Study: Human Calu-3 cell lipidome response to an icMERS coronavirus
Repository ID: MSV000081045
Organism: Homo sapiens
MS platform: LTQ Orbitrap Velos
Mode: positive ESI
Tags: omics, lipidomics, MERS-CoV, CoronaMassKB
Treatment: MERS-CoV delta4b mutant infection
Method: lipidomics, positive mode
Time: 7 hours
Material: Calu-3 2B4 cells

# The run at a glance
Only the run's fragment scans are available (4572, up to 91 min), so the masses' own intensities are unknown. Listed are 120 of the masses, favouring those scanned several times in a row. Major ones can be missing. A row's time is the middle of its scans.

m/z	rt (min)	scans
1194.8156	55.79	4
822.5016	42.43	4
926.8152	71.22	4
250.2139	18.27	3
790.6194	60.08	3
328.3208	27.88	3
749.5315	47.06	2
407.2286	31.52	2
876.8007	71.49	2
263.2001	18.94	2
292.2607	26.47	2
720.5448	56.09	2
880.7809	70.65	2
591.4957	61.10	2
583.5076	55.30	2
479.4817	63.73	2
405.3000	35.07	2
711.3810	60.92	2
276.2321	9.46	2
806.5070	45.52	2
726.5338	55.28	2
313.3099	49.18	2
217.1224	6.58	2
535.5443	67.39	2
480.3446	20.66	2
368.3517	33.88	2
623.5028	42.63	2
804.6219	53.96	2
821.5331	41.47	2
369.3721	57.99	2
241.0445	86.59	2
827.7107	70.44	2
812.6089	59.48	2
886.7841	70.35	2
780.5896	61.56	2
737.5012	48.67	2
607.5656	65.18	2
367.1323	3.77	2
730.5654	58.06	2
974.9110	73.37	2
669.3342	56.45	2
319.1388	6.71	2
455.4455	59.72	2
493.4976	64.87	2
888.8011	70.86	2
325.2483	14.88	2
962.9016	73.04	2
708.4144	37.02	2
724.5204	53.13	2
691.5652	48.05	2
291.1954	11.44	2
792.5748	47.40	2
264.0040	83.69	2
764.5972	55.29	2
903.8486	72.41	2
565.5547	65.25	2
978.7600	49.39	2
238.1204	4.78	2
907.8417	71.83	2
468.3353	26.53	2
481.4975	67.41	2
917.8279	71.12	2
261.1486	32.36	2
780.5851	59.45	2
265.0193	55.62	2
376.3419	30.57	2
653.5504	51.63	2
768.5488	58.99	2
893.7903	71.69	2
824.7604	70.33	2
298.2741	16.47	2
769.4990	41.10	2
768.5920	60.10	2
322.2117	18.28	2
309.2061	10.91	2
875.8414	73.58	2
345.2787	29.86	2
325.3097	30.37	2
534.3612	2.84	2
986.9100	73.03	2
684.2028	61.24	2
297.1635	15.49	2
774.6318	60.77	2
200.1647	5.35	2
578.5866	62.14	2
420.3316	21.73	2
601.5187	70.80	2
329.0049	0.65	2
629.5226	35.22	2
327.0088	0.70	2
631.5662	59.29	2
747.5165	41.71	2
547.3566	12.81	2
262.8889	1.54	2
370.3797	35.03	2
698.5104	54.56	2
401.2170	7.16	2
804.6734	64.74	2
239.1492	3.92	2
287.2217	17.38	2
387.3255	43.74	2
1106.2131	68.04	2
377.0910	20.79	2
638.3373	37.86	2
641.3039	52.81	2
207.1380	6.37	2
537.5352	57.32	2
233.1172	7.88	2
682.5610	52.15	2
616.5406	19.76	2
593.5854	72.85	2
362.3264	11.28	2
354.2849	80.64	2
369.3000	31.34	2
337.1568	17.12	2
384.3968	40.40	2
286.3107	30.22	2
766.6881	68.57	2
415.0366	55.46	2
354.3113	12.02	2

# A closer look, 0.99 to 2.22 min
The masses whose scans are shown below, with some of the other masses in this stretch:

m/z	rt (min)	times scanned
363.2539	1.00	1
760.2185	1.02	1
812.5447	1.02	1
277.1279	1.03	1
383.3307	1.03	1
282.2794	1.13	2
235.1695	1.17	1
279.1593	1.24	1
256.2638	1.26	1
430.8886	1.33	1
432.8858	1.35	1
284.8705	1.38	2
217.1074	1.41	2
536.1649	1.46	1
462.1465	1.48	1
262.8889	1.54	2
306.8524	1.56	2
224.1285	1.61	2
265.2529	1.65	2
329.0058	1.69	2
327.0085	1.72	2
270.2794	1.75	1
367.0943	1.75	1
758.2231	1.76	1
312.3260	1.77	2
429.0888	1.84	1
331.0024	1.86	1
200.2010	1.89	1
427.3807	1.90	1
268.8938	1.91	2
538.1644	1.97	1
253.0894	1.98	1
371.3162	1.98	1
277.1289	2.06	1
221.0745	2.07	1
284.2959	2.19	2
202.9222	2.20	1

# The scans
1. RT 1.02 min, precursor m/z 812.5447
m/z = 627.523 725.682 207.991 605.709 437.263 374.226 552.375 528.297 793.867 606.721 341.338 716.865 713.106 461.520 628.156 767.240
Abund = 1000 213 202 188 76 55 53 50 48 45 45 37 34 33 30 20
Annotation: Probably PS 38:4, C44H78NO10P, as [M+H]+. A better scan would help confirm this.
Peaks:
m/z 207.991 C9H5O4P+•
m/z 627.523 C40H69NO4+•

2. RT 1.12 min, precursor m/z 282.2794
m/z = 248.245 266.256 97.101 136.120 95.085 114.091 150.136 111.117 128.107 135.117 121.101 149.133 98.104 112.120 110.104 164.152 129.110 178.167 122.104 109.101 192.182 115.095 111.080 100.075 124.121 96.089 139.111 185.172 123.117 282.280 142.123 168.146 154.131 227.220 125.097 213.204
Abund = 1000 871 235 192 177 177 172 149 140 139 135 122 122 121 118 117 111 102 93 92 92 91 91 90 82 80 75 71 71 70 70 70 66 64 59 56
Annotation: The ion is C18H36NO+. Much of the strong signal is not assigned to this ion.

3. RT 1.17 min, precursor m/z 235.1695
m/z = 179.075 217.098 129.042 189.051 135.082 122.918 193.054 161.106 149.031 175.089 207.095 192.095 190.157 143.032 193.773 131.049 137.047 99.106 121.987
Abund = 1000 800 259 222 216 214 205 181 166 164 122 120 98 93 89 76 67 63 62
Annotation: Best ion formula, uncertain: C15H23O2+. A better scan would help confirm this. Much of the strong signal is not assigned to this ion.

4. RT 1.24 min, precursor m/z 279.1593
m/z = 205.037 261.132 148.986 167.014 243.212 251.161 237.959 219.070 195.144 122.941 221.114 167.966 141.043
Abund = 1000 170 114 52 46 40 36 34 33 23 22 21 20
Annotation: The ion is C16H23O4+. A better scan would help confirm this. Much of the strong signal is not assigned to this ion.

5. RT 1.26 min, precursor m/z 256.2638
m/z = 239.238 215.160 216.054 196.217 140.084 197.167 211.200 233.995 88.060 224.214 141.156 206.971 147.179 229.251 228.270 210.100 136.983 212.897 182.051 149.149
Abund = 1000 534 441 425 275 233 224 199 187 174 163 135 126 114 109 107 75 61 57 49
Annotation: Best ion formula, uncertain: C16H34NO+. Much of the strong signal is not assigned to this ion.

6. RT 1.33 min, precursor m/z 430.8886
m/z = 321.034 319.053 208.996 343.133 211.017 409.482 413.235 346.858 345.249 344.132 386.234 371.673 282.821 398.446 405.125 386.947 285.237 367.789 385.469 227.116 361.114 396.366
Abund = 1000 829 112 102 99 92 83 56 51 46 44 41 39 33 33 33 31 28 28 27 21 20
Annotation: Reads as inorganic or metal-containing ion. A better scan would help confirm this.

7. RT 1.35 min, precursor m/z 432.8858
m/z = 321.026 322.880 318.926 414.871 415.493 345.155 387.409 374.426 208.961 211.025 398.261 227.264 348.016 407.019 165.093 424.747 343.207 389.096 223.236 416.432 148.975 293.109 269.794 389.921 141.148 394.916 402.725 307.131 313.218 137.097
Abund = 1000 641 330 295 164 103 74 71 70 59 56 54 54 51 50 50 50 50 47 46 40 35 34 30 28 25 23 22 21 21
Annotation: Reads as inorganic or metal-containing ion. A better scan would help confirm this.

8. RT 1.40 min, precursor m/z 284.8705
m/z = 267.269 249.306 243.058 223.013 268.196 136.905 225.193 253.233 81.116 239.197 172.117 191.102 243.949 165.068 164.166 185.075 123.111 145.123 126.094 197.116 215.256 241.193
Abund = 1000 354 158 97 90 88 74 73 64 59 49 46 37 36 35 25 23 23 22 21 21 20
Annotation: Reads as inorganic or metal-containing ion. A better scan would help confirm this.

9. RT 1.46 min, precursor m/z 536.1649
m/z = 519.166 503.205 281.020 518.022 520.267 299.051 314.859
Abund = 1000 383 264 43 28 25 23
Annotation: Reads as siloxane background ion. A better scan would help confirm this.

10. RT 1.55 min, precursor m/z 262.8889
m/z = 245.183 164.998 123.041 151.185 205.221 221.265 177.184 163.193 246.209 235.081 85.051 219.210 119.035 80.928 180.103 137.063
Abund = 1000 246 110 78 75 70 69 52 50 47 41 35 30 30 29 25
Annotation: Reads as inorganic or metal-containing ion. A better scan would help confirm this.

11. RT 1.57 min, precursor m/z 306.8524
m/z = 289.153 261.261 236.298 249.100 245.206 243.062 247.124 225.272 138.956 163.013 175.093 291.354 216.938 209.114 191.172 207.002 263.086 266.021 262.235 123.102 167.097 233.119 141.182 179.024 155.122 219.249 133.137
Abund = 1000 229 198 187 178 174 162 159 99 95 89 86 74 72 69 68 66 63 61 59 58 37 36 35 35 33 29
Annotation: Reads as inorganic or metal-containing ion. A better scan would help confirm this.

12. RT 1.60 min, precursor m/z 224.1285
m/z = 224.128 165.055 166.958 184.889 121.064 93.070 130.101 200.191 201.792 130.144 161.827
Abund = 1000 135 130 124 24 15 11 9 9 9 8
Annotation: Best ion formula, uncertain: C12H18NO3+. This spectrum alone may not be enough to confirm it.

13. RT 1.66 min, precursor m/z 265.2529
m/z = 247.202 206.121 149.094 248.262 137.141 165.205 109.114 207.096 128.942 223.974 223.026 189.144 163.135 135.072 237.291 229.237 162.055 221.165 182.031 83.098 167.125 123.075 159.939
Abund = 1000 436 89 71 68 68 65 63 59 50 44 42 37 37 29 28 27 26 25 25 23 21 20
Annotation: The ion is C18H33O+. A better scan would help confirm this. Much of the strong signal is not assigned to this ion.

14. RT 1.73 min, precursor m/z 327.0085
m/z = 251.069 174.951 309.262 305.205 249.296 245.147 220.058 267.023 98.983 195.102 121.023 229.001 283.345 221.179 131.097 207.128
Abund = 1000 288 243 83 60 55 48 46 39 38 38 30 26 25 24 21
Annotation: Best ion formula, uncertain: C9H19Cl3O4P+. A better scan would help confirm this. Much of the strong signal is not assigned to this ion.

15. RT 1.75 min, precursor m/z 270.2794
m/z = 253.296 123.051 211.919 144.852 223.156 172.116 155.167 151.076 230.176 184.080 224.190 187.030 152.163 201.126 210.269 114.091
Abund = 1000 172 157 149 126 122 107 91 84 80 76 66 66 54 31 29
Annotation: Best ion formula, uncertain: C17H36NO+. A better scan would help confirm this. Much of the strong signal is not assigned to this ion.

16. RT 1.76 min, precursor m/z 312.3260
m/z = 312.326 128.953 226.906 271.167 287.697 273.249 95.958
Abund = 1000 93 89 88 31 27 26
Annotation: The ion is C20H42NO+. A better scan would help confirm this.

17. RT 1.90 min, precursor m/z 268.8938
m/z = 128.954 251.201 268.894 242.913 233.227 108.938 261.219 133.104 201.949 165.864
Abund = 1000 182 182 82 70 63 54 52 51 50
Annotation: Reads as inorganic or metal-containing ion.

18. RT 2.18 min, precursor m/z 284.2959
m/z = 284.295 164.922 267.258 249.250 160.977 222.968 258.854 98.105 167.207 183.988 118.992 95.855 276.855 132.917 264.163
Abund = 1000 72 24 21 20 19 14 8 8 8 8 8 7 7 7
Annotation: Best ion formula, uncertain: C18H38NO+.

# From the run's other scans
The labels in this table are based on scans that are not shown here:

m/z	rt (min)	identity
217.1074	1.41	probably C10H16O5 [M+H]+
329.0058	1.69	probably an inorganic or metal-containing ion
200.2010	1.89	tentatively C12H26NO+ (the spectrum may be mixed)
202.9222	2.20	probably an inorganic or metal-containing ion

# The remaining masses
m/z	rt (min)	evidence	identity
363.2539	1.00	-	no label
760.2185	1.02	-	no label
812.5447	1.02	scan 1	likely PS 38:4, C44H78NO10P [M+H]+
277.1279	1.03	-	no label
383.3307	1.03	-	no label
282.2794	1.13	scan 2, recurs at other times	probably C18H36NO+ (the spectrum may be mixed) (perhaps background, or a peak's tail)
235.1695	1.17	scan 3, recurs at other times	tentatively C15H23O2+ (the spectrum may be mixed) (perhaps background, or a peak's tail)
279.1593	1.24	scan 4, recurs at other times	probably C16H23O4+ (the spectrum may be mixed) (perhaps background, or a peak's tail)
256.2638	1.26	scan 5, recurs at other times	tentatively C16H34NO+ (the spectrum may be mixed) (perhaps background, or a peak's tail)
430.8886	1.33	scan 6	probably an inorganic or metal-containing ion
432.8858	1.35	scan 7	probably an inorganic or metal-containing ion
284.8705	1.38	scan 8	probably an inorganic or metal-containing ion
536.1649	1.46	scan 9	probably a siloxane background ion
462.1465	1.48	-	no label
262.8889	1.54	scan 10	probably an inorganic or metal-containing ion
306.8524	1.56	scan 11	probably an inorganic or metal-containing ion
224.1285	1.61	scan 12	tentatively C12H18NO3+
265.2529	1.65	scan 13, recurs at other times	probably C18H33O+ (the spectrum may be mixed) (perhaps background, or a peak's tail)
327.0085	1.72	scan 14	tentatively C9H19Cl3O4P+ (the spectrum may be mixed)
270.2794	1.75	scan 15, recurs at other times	tentatively C17H36NO+ (the spectrum may be mixed) (perhaps background, or a peak's tail)
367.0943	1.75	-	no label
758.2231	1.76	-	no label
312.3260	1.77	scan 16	probably C20H42NO+
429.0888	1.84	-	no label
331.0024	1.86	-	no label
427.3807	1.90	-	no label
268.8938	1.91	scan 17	probably an inorganic or metal-containing ion
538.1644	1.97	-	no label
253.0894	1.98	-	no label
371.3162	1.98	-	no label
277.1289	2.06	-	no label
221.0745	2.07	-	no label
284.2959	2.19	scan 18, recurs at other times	tentatively C18H38NO+ (perhaps background, or a peak's tail)